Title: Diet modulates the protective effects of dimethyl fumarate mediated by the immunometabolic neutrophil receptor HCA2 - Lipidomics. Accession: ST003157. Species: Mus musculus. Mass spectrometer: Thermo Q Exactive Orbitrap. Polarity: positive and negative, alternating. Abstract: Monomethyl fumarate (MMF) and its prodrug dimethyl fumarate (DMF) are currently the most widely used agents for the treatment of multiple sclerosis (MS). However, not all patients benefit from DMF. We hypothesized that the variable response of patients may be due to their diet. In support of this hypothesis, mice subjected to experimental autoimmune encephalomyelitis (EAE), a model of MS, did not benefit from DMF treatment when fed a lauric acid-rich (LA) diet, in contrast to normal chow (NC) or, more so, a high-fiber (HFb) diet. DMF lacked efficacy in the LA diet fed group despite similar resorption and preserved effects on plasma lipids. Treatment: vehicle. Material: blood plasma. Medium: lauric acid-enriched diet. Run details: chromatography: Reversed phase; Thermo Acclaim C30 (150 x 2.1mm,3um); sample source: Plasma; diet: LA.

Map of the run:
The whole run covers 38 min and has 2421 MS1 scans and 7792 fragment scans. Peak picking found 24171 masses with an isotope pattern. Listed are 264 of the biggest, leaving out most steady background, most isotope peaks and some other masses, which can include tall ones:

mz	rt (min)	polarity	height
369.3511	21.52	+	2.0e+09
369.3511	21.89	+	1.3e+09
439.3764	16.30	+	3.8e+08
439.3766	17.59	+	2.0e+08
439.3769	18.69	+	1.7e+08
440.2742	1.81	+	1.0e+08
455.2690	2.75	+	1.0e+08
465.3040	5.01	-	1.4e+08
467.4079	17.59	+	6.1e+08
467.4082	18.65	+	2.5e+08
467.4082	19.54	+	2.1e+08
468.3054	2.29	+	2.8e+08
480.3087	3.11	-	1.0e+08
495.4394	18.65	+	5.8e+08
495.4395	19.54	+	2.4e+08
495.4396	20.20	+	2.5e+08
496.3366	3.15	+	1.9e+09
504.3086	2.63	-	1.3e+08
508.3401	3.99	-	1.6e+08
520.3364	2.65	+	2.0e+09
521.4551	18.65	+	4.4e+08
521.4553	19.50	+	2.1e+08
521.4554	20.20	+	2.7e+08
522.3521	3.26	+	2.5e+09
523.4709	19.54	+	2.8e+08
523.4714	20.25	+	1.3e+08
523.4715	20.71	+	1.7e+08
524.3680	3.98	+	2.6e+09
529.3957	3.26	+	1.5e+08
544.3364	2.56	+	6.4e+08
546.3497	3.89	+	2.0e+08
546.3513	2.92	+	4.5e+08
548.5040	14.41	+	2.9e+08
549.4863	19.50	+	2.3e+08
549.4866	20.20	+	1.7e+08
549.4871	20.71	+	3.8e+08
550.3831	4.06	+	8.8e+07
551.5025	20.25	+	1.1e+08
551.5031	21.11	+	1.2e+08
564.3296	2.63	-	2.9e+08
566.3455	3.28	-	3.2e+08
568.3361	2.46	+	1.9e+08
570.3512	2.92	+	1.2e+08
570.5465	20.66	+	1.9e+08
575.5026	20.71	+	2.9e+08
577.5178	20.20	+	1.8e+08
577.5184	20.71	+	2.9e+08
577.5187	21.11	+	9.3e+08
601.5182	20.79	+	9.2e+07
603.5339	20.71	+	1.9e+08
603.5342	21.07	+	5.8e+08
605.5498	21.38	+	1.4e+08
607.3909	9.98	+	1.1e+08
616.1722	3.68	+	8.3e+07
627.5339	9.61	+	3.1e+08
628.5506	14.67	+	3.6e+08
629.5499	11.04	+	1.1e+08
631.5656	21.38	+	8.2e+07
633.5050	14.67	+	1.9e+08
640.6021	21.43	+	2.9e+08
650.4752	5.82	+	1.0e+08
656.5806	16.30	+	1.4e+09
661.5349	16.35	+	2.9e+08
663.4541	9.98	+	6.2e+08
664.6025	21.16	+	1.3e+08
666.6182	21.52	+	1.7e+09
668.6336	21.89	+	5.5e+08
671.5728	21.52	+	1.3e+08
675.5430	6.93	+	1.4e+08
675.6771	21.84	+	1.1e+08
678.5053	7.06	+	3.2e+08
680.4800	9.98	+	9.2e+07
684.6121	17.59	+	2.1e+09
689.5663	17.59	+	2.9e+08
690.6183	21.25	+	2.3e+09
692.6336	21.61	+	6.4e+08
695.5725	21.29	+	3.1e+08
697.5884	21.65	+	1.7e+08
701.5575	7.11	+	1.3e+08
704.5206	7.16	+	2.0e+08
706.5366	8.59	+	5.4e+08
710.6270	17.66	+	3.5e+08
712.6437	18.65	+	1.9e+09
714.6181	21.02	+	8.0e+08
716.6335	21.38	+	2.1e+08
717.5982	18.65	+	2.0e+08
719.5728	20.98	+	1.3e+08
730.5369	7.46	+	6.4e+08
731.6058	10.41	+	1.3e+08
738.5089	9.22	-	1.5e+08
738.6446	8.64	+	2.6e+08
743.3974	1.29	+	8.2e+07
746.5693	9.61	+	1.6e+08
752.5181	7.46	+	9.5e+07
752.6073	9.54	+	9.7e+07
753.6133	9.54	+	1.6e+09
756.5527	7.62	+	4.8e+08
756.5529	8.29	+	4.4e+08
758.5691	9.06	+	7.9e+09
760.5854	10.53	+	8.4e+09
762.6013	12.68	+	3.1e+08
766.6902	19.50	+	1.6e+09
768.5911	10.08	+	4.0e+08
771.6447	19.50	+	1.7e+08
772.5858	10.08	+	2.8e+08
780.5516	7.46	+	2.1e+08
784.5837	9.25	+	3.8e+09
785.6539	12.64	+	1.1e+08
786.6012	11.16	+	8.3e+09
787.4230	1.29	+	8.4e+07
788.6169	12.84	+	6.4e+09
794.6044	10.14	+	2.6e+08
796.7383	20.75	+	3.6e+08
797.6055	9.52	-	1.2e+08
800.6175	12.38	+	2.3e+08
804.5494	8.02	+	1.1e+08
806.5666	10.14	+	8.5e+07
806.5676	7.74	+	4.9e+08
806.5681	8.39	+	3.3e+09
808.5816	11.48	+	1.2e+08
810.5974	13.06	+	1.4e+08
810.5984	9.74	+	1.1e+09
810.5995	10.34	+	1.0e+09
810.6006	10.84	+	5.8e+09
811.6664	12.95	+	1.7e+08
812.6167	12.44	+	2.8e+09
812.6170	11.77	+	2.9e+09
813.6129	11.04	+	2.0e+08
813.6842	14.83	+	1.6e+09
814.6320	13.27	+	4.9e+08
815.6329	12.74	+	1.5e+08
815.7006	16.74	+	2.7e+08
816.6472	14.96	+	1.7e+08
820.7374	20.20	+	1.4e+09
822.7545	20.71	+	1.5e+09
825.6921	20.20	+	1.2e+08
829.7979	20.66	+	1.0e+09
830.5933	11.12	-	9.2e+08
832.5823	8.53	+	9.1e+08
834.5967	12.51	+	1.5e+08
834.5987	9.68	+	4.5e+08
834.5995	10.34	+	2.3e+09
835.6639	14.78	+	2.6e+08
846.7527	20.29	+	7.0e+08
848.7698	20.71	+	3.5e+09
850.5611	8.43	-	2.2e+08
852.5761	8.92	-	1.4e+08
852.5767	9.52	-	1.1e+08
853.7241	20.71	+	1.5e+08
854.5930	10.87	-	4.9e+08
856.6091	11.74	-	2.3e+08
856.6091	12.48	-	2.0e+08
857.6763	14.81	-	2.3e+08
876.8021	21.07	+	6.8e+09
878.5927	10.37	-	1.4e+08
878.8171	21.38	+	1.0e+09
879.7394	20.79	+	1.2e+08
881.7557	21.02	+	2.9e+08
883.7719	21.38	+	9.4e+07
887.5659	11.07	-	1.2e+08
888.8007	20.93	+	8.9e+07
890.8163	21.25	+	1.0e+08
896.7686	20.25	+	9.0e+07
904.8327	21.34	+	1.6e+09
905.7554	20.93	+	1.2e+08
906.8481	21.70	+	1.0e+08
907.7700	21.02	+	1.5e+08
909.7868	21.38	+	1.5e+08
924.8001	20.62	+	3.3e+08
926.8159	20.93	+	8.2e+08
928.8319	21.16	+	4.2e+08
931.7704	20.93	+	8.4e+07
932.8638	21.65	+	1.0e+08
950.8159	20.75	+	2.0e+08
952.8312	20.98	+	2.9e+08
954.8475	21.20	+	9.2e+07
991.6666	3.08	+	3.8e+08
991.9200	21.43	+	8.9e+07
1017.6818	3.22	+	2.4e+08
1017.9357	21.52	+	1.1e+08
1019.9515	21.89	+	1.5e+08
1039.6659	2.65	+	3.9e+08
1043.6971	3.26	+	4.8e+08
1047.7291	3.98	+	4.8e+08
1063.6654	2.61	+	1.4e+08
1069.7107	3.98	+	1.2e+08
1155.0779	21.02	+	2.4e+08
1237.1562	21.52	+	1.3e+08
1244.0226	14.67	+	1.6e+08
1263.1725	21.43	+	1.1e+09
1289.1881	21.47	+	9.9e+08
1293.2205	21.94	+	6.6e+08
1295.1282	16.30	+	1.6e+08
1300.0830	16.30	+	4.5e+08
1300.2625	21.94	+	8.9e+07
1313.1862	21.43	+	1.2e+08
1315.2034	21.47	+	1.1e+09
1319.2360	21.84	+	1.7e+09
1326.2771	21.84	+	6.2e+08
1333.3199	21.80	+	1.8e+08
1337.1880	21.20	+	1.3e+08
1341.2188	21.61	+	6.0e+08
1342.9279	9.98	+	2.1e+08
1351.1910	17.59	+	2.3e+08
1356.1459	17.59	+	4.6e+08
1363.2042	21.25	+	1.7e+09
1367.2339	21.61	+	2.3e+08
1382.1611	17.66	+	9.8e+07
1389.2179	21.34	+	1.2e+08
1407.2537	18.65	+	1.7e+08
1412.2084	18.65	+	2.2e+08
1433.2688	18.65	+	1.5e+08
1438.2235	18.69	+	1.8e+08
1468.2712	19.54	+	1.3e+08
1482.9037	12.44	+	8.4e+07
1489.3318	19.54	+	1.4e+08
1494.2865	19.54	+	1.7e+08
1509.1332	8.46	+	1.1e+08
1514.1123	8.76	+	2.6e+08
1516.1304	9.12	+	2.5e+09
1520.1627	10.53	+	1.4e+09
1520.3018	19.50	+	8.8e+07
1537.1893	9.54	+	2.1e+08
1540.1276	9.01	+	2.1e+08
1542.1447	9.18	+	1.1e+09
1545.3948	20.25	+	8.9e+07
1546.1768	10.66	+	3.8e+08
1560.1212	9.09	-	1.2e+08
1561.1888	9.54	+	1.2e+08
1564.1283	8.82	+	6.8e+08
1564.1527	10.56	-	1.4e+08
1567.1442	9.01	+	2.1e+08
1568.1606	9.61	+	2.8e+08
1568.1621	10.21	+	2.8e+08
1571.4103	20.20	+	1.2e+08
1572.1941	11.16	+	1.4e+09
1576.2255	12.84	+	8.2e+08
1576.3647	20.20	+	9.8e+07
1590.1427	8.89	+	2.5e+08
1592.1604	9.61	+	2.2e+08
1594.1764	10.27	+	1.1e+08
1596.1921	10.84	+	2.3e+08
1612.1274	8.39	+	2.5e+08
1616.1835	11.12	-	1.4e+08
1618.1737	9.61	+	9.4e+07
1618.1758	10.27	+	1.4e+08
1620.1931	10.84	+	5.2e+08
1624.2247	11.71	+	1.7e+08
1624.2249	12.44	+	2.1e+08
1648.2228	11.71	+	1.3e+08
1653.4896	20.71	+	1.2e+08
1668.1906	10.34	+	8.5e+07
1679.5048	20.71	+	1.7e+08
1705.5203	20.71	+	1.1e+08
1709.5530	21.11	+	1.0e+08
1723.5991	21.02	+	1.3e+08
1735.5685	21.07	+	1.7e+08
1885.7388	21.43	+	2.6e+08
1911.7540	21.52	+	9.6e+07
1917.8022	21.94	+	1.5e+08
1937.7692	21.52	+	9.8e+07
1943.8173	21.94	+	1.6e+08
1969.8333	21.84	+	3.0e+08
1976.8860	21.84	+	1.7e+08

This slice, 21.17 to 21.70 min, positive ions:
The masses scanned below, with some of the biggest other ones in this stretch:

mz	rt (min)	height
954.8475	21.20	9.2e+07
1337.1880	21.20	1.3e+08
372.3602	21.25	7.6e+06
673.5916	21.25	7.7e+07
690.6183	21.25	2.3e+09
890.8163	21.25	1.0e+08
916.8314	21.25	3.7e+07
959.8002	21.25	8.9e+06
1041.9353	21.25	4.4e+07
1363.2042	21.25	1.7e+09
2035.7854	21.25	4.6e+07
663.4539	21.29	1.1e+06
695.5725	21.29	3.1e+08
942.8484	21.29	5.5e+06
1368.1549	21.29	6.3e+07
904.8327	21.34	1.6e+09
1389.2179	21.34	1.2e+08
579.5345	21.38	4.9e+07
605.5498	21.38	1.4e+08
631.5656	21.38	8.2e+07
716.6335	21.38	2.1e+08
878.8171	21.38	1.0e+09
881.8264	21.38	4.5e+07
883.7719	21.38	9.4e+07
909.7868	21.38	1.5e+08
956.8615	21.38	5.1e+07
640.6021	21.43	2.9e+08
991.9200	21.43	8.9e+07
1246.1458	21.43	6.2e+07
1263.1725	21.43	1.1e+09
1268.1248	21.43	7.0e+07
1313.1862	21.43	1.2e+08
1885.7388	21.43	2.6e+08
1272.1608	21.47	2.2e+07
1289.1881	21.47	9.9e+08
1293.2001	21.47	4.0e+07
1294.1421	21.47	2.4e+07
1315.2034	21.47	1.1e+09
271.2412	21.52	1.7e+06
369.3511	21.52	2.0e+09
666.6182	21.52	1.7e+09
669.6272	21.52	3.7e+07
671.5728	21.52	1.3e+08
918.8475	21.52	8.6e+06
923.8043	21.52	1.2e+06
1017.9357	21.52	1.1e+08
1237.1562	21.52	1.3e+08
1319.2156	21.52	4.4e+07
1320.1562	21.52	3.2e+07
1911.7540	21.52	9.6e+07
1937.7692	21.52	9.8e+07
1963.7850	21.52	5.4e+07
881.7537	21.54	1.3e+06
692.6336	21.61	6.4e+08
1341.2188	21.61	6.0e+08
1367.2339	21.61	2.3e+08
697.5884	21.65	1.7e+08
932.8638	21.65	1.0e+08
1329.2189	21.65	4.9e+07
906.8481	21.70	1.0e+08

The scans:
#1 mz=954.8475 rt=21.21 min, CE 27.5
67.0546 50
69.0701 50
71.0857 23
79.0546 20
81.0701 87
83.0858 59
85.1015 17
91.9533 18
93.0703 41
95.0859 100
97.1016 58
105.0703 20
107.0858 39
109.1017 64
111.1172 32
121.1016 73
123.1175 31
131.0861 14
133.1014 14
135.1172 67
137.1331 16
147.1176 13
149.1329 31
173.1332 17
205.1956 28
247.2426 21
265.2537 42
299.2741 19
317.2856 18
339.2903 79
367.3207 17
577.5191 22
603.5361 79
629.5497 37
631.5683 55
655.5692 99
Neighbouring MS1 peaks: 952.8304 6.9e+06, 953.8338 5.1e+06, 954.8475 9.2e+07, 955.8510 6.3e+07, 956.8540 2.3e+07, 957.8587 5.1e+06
[M+NH4]+ of TG 58:5, C61H108O6 (rule-based lipid annotation). Sum composition; the individual chains are not resolved.
Fragment ions:
655.5692 C43H75O4+
631.5683 C41H75O4+
629.5497 C41H73O4+
603.5361 C39H71O4+
577.5191 C37H69O4+
367.3207 C23H43O3+
339.2903 C21H39O3+
317.2856 C22H37O+
299.2741 C22H35+
265.2537 C18H33O+
247.2426 C18H31+
205.1956 C15H25+
173.1332 C13H17+
149.1329 C11H17+
147.1176 C11H15+
137.1331 C10H17+
135.1172 C10H15+
133.1014 C10H13+
131.0861 C10H11+
123.1175 C9H15+
121.1016 C9H13+
111.1172 C8H15+
109.1017 C8H13+
107.0858 C8H11+
105.0703 C8H9+
97.1016 C7H13+
95.0859 C7H11+
93.0703 C7H9+
85.1015 C6H13+
83.0858 C6H11+
81.0701 C6H9+
79.0546 C6H7+
71.0857 C5H11+
69.0701 C5H9+
67.0546 C5H7+

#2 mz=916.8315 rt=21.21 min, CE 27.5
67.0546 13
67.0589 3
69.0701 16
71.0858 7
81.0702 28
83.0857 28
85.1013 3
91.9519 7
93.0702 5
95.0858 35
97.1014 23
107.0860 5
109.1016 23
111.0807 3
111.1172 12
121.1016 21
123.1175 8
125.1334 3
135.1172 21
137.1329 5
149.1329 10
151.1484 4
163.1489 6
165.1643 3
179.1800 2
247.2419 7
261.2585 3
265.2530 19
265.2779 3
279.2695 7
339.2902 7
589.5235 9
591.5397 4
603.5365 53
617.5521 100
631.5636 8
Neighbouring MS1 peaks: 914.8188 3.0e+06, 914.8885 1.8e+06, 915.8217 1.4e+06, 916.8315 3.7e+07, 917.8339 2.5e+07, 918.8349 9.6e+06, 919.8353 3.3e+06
Lipid: TG 55:3 (C58H106O6, [M+NH4]+). Only the total of carbons and double bonds is known.
Fragment ions:
631.5636 C41H75O4+
617.5521 C40H73O4+
603.5365 C39H71O4+
589.5235 C38H69O4+
339.2902 C21H39O3+
279.2695 C19H35O+
265.2530 C18H33O+
247.2419 C18H31+
163.1489 C12H19+
151.1484 C11H19+
149.1329 C11H17+
137.1329 C10H17+
135.1172 C10H15+
123.1175 C9H15+
121.1016 C9H13+
111.1172 C8H15+
109.1016 C8H13+
107.0860 C8H11+
97.1014 C7H13+
95.0858 C7H11+
93.0702 C7H9+
83.0857 C6H11+
81.0702 C6H9+
71.0858 C5H11+
69.0701 C5H9+
67.0546 C5H7+

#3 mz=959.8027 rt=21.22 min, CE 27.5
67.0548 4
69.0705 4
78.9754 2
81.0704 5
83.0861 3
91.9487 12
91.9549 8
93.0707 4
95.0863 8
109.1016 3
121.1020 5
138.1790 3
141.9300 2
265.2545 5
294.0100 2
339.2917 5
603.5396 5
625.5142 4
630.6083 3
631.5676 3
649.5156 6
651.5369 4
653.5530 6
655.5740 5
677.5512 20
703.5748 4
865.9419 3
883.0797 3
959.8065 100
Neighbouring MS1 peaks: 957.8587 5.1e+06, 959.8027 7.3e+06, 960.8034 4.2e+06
Comes out with scan 1, and together they fit one molecule, C61H108O6, as [M+NH4]+ there and [M+Na]+ here. The ion is then C61H108NaO6+.
Fragment ions:
959.8065 precursor
655.5740 C43H75O4+
625.5142 C39H70NaO4+
339.2917 C21H39O3+
265.2545 C18H33O+
121.1020 C9H13+
109.1016 C8H13+
95.0863 C7H11+
93.0707 C7H9+
83.0861 C6H11+
81.0704 C6H9+
69.0705 C5H9+
67.0548 C5H7+

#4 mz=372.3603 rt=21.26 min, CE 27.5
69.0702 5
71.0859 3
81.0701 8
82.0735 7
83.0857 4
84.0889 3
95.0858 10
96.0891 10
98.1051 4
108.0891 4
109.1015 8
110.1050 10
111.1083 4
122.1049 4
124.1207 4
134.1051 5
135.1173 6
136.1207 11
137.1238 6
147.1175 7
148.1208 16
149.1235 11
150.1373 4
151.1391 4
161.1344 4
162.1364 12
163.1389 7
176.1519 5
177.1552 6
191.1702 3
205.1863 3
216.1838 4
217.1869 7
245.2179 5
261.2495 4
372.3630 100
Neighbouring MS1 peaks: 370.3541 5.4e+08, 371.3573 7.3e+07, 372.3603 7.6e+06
Low-mass fragments fit 147.1175 C11H15+, 135.1173 C10H15+, 109.1015 C8H13+, 95.0858 C7H11+, 83.0857 C6H11+, 81.0701 C6H9+, 71.0859 C5H11+, 69.0702 C5H9+.

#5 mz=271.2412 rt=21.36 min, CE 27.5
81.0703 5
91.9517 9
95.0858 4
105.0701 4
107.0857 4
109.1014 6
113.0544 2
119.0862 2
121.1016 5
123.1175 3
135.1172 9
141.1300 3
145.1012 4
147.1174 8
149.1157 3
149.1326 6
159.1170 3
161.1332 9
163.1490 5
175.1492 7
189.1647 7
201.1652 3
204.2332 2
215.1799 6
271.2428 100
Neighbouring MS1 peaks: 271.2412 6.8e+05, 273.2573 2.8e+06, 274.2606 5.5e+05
Ion formula C20H31+; adduct and structure open. (p = 1.00).
Fragment ions:
271.2428 precursor
215.1799 C16H23+ (C4H8 lost)
201.1652 C15H21+ (C5H10 lost)
189.1647 C14H21+ (C6H10 lost)
175.1492 C13H19+ (C7H12 lost)
163.1490 C12H19+
161.1332 C12H17+
159.1170 C12H15+
149.1326 C11H17+
147.1174 C11H15+
145.1012 C11H13+
135.1172 C10H15+
123.1175 C9H15+
121.1016 C9H13+
119.0862 C9H11+
109.1014 C8H13+
107.0857 C8H11+
105.0701 C8H9+
95.0858 C7H11+
81.0703 C6H9+

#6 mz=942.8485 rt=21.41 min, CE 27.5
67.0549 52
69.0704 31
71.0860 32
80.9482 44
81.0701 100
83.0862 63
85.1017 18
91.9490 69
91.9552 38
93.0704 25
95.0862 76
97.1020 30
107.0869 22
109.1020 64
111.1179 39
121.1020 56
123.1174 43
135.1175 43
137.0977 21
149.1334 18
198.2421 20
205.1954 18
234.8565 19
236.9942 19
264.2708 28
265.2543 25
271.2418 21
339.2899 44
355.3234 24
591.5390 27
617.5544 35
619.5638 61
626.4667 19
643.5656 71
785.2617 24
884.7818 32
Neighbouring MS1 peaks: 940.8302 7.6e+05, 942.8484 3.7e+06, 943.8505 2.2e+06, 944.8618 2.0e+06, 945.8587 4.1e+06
Ion formula C60H112NO6+; adduct and structure open. (p = 0.99). Likely class: Glycerolipids.
Fragment ions:
643.5656 C42H75O4+
619.5638 C40H75O4+
617.5544 C40H73O4+
591.5390 C38H71O4+
355.3234 C22H43O3+
339.2899 C21H39O3+
271.2418 C20H31+
265.2543 C18H33O+
264.2708 C18H34N+
205.1954 C15H25+
149.1334 C11H17+
137.0977 C9H13O+
135.1175 C10H15+
123.1174 C9H15+
121.1020 C9H13+
111.1179 C8H15+
109.1020 C8H13+
107.0869 C8H11+
97.1020 C7H13+
95.0862 C7H11+
93.0704 C7H9+
85.1017 C6H13+
83.0862 C6H11+
81.0701 C6H9+
71.0860 C5H11+
69.0704 C5H9+
67.0549 C5H7+

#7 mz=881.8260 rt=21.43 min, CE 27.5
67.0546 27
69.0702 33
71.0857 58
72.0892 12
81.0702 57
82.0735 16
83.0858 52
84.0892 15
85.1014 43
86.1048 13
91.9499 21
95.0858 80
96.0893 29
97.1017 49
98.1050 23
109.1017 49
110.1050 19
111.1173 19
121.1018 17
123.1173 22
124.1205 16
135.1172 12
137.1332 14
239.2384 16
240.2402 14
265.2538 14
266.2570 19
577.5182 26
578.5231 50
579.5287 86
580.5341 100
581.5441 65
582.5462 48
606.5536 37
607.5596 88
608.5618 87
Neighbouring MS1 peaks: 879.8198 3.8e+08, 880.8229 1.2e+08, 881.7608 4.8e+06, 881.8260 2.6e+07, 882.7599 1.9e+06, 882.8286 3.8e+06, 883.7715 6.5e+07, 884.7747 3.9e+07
Ion formula C54H109N2O6+; adduct and structure open. This ion alone may not settle the call. (p = 0.94).
Fragment ions:
608.5618 C38H74NO4+
582.5462 C36H72NO4+
580.5341 C36H70NO4+
577.5182 C32H69N2O6+
265.2538 C18H33O+
239.2384 C16H31O+
137.1332 C10H17+
135.1172 C10H15+
123.1173 C9H15+
121.1018 C9H13+
111.1173 C8H15+
109.1017 C8H13+
97.1017 C7H13+
95.0858 C7H11+
85.1014 C6H13+
83.0858 C6H11+
81.0702 C6H9+
71.0857 C5H11+
69.0702 C5H9+
67.0546 C5H7+

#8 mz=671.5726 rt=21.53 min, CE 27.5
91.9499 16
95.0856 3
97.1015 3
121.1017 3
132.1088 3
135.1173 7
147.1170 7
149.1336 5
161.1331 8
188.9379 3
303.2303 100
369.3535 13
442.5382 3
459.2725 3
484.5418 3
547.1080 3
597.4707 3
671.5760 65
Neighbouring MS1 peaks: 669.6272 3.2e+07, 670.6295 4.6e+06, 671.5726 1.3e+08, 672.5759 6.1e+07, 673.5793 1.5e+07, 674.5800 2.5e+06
A weak lead: CE 18:2, C45H76O2, [M+Na]+. (p = 0.56).
Fragment ions:
671.5760 precursor
161.1331 C12H17+
149.1336 C11H17+
147.1170 C11H15+
135.1173 C10H15+

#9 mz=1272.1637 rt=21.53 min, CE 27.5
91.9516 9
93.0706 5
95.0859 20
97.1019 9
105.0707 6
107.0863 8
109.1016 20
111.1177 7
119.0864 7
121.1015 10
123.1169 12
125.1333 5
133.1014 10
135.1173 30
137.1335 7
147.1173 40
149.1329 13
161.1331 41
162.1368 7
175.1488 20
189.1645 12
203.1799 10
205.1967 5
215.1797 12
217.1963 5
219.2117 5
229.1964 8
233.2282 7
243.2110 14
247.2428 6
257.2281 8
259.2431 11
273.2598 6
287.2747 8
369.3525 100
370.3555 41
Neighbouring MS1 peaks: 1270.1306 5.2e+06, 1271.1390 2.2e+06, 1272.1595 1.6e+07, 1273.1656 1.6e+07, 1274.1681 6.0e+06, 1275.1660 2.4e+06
Low-mass fragments fit 161.1331 C12H17+, 149.1329 C11H17+, 147.1173 C11H15+, 137.1335 C10H17+, 135.1173 C10H15+, 121.1015 C9H13+, 119.0864 C9H11+, 111.1177 C8H15+, 109.1016 C8H13+, 107.0863 C8H11+, 105.0707 C8H9+, 97.1019 C7H13+, 95.0859 C7H11+, 93.0706 C7H9+.

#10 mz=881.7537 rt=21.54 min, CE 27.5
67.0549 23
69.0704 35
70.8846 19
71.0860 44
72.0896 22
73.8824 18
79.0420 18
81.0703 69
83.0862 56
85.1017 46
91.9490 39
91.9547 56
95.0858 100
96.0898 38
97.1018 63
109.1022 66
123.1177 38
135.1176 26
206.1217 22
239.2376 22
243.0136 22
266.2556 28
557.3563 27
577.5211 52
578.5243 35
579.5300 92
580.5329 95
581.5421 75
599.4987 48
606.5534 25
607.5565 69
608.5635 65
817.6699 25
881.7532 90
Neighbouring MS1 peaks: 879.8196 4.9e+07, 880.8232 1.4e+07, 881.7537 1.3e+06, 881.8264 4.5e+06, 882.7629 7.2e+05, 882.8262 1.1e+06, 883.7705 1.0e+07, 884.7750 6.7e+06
Best ion formula, uncertain: C55H102NaO6+. The spectrum may be mixed.
Fragment ions:
881.7532 precursor
599.4987 C37H68NaO4+
579.5300 C35H72NaO4+
239.2376 C16H31O+
135.1176 C10H15+
123.1177 C9H15+
109.1022 C8H13+
97.1018 C7H13+
95.0858 C7H11+
85.1017 C6H13+
83.0862 C6H11+
81.0703 C6H9+
71.0860 C5H11+
69.0704 C5H9+
67.0549 C5H7+

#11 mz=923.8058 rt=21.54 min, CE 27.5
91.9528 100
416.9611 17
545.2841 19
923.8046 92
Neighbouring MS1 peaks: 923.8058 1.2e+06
Best ion formula, uncertain: C58H108NaO6+. This ion alone may not settle the call. Much of the strong signal is not assigned to this ion.

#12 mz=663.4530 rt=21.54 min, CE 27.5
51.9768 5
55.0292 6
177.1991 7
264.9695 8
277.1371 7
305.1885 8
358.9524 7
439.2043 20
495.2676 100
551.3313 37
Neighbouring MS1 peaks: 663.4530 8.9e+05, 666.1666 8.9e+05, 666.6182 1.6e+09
[M+H]+ of C42H63O4P; probably Tris(2,4-di-tert-butylphenyl)phosphate, CC(C)(C)c1ccc(OP(=O)(Oc2ccc(C(C)(C)C)cc2C(C)(C)C)Oc2ccc(C(C)(C)C)cc2C(C)(C)C)c(C(C)(C)C)c1 or a near isomer. (p = 0.72).
Fragment ions:
551.3313 C34H48O4P+
495.2676 C30H40O4P+
439.2043 C26H32O4P+
Structure candidates for C42H63O4P [M+H]+, most likely first:
Tris(2,4-di-tert-butylphenyl)phosphate, CC(C)(C)c1ccc(OP(=O)(Oc2ccc(C(C)(C)C)cc2C(C)(C)C)Oc2ccc(C(C)(C)C)cc2C(C)(C)C)c(C(C)(C)C)c1: 38%
tris(3,5-ditert-butylphenyl) phosphate, CC(C)(C)c1cc(OP(=O)(Oc2cc(C(C)(C)C)cc(C(C)(C)C)c2)Oc2cc(C(C)(C)C)cc(C(C)(C)C)c2)cc(C(C)(C)C)c1: 4%
other: 58%

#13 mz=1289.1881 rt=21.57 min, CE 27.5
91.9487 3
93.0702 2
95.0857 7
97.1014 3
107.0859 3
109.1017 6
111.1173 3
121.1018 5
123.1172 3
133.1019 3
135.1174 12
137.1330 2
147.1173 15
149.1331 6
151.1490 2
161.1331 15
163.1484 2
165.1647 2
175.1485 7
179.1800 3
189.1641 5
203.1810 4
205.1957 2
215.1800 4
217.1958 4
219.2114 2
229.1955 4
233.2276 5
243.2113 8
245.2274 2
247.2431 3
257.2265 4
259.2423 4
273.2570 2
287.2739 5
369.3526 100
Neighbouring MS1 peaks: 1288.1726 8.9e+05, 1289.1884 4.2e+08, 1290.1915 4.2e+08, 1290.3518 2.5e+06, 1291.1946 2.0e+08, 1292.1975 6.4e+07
Low-mass fragments fit 161.1331 C12H17+, 149.1331 C11H17+, 147.1173 C11H15+, 135.1174 C10H15+, 109.1017 C8H13+, 95.0857 C7H11+.

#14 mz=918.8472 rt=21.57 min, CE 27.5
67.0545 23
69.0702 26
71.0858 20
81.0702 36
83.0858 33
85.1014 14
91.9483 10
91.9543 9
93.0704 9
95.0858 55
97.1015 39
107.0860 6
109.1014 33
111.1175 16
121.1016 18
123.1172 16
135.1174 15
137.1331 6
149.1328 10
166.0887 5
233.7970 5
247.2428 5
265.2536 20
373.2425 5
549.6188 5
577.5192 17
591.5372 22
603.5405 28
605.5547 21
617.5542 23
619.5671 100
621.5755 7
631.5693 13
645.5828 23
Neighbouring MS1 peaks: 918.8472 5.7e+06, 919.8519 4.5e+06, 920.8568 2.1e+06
Level 3: TG 55:2 | C58H108O6 | [M+NH4]+.
Fragment ions:
645.5828 C42H77O4+
631.5693 C41H75O4+
619.5671 C40H75O4+
617.5542 C40H73O4+
605.5547 C39H73O4+
603.5405 C39H71O4+
591.5372 C38H71O4+
577.5192 C37H69O4+
265.2536 C18H33O+
247.2428 C18H31+
149.1328 C11H17+
137.1331 C10H17+
135.1174 C10H15+
123.1172 C9H15+
121.1016 C9H13+
111.1175 C8H15+
109.1014 C8H13+
107.0860 C8H11+
97.1015 C7H13+
95.0858 C7H11+
93.0704 C7H9+
85.1014 C6H13+
83.0858 C6H11+
81.0702 C6H9+
71.0858 C5H11+
69.0702 C5H9+
67.0545 C5H7+

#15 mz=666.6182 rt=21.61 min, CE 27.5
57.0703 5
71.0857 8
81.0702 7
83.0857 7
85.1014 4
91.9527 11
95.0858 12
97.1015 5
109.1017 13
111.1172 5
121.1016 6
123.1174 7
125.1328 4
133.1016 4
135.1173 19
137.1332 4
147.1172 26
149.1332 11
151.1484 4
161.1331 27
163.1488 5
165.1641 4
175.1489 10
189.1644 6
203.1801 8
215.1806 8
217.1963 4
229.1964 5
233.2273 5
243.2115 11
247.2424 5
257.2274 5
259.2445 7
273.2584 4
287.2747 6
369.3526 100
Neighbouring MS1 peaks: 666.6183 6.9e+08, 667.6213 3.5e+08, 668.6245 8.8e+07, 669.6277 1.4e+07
Appears at about the same time as scan 8, and the two masses fit one molecule, C45H76O2, as [M+Na]+ there and [M+NH4]+ here. CE 18:2, C45H76O2, [M+NH4]+; cholesteryl ester by its class-specific fragments. The chain is known only by its carbons and double bonds.
Fragment ions:
369.3526 C27H45+
287.2747 C21H35+
273.2584 C20H33+
259.2445 C19H31+
257.2274 C19H29+
247.2424 C18H31+
243.2115 C18H27+
233.2273 C17H29+
229.1964 C17H25+
215.1806 C16H23+
203.1801 C15H23+
189.1644 C14H21+
175.1489 C13H19+
165.1641 C12H21+
163.1488 C12H19+
161.1331 C12H17+
149.1332 C11H17+
147.1172 C11H15+
135.1173 C10H15+
133.1016 C10H13+
125.1328 C9H17+
123.1174 C9H15+
121.1016 C9H13+
111.1172 C8H15+
109.1017 C8H13+
97.1015 C7H13+
95.0858 C7H11+
83.0857 C6H11+
81.0702 C6H9+
71.0857 C5H11+
57.0703 C4H9+

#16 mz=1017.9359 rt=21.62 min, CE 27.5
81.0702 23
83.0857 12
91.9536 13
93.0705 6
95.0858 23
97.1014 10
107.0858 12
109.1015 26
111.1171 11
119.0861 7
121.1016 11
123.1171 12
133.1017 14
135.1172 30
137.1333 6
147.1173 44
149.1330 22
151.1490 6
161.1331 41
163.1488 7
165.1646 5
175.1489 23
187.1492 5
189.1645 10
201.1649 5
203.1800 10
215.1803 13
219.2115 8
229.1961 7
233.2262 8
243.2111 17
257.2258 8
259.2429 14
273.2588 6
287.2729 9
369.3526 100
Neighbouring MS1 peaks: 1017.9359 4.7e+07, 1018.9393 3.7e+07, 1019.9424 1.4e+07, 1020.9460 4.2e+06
Low-mass fragments fit 165.1646 C12H21+, 163.1488 C12H19+, 161.1331 C12H17+, 151.1490 C11H19+, 149.1330 C11H17+, 147.1173 C11H15+, 137.1333 C10H17+, 135.1172 C10H15+, 133.1017 C10H13+, 123.1171 C9H15+, 121.1016 C9H13+, 119.0861 C9H11+, 111.1171 C8H15+, 109.1015 C8H13+, 107.0858 C8H11+, 97.1014 C7H13+, 95.0858 C7H11+, 93.0705 C7H9+, 83.0857 C6H11+, 81.0702 C6H9+.

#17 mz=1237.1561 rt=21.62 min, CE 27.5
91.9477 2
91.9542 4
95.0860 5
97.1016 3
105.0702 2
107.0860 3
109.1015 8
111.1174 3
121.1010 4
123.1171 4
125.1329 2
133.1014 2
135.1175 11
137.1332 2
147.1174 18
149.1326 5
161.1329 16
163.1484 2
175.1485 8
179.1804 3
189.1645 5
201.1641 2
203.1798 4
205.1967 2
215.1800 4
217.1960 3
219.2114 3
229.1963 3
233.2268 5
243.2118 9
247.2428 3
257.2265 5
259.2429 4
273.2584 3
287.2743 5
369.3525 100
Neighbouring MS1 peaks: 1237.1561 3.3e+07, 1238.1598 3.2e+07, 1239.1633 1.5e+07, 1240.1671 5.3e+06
Low-mass fragments fit 161.1329 C12H17+, 147.1174 C11H15+, 135.1175 C10H15+, 109.1015 C8H13+, 95.0860 C7H11+.

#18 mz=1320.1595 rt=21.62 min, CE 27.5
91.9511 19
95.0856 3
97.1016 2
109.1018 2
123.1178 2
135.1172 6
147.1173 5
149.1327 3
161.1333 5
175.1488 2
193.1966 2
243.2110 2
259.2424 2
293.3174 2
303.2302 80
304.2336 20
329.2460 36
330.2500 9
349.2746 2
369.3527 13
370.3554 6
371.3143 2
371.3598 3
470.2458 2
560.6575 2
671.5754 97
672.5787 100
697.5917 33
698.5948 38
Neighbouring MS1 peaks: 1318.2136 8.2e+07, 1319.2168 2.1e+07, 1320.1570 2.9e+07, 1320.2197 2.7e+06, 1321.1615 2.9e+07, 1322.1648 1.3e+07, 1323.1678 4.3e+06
Appears at about the same time as scan 15, and together they fit one molecule, C45H76O2, as [M+NH4]+ there and [2M+Na]+ here. That would make the ion C90H152NaO4+.

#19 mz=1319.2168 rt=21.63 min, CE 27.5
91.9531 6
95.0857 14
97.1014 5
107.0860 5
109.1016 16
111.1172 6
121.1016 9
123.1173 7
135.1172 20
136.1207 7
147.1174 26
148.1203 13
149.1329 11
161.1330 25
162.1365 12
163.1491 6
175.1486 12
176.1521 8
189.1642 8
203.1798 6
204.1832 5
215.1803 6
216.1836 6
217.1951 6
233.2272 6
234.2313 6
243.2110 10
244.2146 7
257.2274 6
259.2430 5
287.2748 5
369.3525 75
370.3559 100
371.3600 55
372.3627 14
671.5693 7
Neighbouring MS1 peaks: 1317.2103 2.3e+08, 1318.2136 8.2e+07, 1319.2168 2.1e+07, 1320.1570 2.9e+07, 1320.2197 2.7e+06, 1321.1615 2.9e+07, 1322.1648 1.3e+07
Low-mass fragments fit 163.1491 C12H19+, 161.1330 C12H17+, 149.1329 C11H17+, 147.1174 C11H15+, 135.1172 C10H15+, 123.1173 C9H15+, 121.1016 C9H13+, 111.1172 C8H15+, 109.1016 C8H13+, 107.0860 C8H11+, 97.1014 C7H13+, 95.0857 C7H11+.

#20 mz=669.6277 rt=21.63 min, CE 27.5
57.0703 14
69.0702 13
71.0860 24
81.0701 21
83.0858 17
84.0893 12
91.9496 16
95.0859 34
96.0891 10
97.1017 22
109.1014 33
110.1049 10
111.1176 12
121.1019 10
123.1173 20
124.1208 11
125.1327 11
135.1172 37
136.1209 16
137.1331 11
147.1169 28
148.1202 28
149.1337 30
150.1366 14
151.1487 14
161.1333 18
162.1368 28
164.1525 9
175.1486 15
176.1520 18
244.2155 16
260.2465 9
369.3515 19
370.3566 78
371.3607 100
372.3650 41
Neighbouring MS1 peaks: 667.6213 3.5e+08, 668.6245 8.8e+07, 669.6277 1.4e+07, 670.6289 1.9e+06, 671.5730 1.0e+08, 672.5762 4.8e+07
Best ion formula, uncertain: C44H81N2O2+. The call may need more than this one scan. (p = 0.62).
Fragment ions:
175.1486 C13H19+
161.1333 C12H17+
151.1487 C11H19+
149.1337 C11H17+
147.1169 C11H15+
137.1331 C10H17+
135.1172 C10H15+
125.1327 C9H17+
123.1173 C9H15+
121.1019 C9H13+
111.1176 C8H15+
109.1014 C8H13+
97.1017 C7H13+
95.0859 C7H11+
83.0858 C6H11+
81.0701 C6H9+
71.0860 C5H11+
69.0702 C5H9+
57.0703 C4H9+
Structure candidates for C44H80N2O2 [M+H]+, most likely first:
CCCCCCCCCCCCCCCCCC(=O)NCc1cccc(CNC(=O)CCCCCCCCCCCCCCCCC)c1: 32%
other: 68%

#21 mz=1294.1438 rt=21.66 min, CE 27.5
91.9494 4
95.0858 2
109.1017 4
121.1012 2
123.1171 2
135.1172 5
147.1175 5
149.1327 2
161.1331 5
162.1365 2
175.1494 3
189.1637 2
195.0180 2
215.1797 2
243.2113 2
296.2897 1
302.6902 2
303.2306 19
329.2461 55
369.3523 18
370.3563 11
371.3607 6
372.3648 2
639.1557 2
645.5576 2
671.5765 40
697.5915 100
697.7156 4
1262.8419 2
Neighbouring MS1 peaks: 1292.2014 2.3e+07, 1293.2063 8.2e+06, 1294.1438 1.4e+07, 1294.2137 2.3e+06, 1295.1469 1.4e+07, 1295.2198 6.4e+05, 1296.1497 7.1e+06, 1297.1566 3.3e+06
Low-mass fragments fit 161.1331 C12H17+, 147.1175 C11H15+, 135.1172 C10H15+.

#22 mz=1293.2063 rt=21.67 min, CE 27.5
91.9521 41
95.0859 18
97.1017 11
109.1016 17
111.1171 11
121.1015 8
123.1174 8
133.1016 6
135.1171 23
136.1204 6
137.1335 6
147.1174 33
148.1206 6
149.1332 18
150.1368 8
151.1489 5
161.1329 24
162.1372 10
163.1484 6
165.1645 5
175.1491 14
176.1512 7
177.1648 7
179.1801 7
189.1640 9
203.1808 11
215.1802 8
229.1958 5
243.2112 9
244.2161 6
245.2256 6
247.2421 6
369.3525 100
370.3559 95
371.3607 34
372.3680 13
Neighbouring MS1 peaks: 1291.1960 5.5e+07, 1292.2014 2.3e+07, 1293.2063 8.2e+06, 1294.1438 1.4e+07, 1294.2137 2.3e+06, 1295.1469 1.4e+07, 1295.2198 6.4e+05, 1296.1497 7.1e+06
Low-mass fragments fit 161.1329 C12H17+, 151.1489 C11H19+, 149.1332 C11H17+, 147.1174 C11H15+, 137.1335 C10H17+, 133.1016 C10H13+, 123.1174 C9H15+, 121.1015 C9H13+, 111.1171 C8H15+, 109.1016 C8H13+, 97.1017 C7H13+, 95.0859 C7H11+.

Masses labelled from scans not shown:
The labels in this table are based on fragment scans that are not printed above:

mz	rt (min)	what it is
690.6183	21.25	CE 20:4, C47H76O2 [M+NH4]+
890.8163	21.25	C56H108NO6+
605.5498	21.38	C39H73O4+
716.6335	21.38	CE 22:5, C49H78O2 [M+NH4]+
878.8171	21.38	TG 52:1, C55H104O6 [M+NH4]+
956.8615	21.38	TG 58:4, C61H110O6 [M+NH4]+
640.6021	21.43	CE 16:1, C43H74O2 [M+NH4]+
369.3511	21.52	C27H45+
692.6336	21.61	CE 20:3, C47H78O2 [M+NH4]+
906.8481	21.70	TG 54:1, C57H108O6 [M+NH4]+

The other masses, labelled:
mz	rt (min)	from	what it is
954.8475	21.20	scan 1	TG 58:5, C61H108O6 [M+NH4]+
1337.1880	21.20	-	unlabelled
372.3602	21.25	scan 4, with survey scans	probably an isotope peak of 369.3511
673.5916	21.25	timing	probably [M+H]+ of the molecule that gives 690.6183 (CE 20:4)
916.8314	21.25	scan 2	TG 55:3, C58H106O6 [M+NH4]+
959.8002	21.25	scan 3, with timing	probably [M+Na]+ of the molecule that gives 954.8475 (TG 58:5)
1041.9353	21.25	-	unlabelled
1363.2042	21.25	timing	probably [2M+NH4]+ of the molecule that gives 690.6183 (CE 20:4)
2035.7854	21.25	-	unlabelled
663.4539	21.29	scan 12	likely Tris(2,4-di-tert-butylphenyl)phosphate or an isomer, C42H63O4P [M+H]+, usually a lab contaminant
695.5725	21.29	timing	probably [M+Na]+ of the molecule that gives 690.6183 (CE 20:4)
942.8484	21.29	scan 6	C60H112NO6+
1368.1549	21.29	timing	probably [2M+Na]+ of the molecule that gives 690.6183 (CE 20:4)
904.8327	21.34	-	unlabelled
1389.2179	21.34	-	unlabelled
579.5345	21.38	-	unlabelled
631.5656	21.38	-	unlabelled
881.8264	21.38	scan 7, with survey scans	probably an isotope peak of 878.8171, and not the ion that its scan alone suggests
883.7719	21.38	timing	probably [M+Na]+ of the molecule that gives 878.8171 (TG 52:1)
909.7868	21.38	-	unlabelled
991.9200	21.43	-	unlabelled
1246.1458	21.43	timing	probably [2M+H]+ of the molecule that gives 640.6021 (CE 16:1)
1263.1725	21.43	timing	probably [2M+NH4]+ of the molecule that gives 640.6021 (CE 16:1)
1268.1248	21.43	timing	probably [2M+Na]+ of the molecule that gives 640.6021 (CE 16:1)
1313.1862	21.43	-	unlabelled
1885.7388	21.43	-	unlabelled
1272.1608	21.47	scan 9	unlabelled
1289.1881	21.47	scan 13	unlabelled
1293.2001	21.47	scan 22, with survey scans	probably an isotope peak of 1289.1881
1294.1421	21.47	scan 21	unlabelled
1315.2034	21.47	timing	probably [2M+NH4]+ of the molecule that gives 666.6182 (CE 18:2)
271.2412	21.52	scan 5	C20H31+
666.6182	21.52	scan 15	CE 18:2, C45H76O2 [M+NH4]+
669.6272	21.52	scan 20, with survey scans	probably an isotope peak of 666.6182, and not the ion that its scan alone suggests
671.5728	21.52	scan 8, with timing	probably [M+Na]+ of the molecule that gives 666.6182 (CE 18:2)
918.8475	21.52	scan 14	TG 55:2, C58H108O6 [M+NH4]+
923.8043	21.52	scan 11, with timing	probably [M+Na]+ of the molecule that gives 918.8475 (TG 55:2)
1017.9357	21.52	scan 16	unlabelled
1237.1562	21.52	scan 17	unlabelled
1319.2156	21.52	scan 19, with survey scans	probably an isotope peak of 1315.2034
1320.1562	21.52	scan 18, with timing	probably [2M+Na]+ of the molecule that gives 666.6182 (CE 18:2)
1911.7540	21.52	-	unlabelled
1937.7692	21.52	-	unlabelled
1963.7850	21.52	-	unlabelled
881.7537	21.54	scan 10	tentatively C55H102NaO6+ (the spectrum may be mixed)
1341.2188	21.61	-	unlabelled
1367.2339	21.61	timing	probably [2M+NH4]+ of the molecule that gives 692.6336 (CE 20:3)
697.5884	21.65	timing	probably [M+Na]+ of the molecule that gives 692.6336 (CE 20:3)
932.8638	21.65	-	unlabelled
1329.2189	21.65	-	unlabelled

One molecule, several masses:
- At 21.20 min, 2 masses probably come from one molecule, TG 58:5 (C61H108O6): 954.8475 [M+NH4]+ and 959.8002 [M+Na]+.
- At 21.25 min, 5 masses probably come from one molecule, CE 20:4 (C47H76O2): 690.6183 [M+NH4]+, 673.5916 [M+H]+, 695.5725 [M+Na]+, 1368.1549 [2M+Na]+ and 1363.2042 [2M+NH4]+.
- At 21.38 min, 2 masses probably come from one molecule, TG 52:1 (C55H104O6): 878.8171 [M+NH4]+ and 883.7719 [M+Na]+.
- At 21.43 min, 4 masses probably come from one molecule, CE 16:1 (C43H74O2): 640.6021 [M+NH4]+, 1246.1458 [2M+H]+, 1268.1248 [2M+Na]+ and 1263.1725 [2M+NH4]+.
- At 21.52 min, 4 masses probably come from one molecule, CE 18:2 (C45H76O2): 666.6182 [M+NH4]+, 671.5728 [M+Na]+, 1320.1562 [2M+Na]+ and 1315.2034 [2M+NH4]+.
- At 21.52 min, 2 masses probably come from one molecule, TG 55:2 (C58H108O6): 918.8475 [M+NH4]+ and 923.8043 [M+Na]+.
- At 21.61 min, 3 masses probably come from one molecule, CE 20:3 (C47H78O2): 692.6336 [M+NH4]+, 697.5884 [M+Na]+ and 1367.2339 [2M+NH4]+.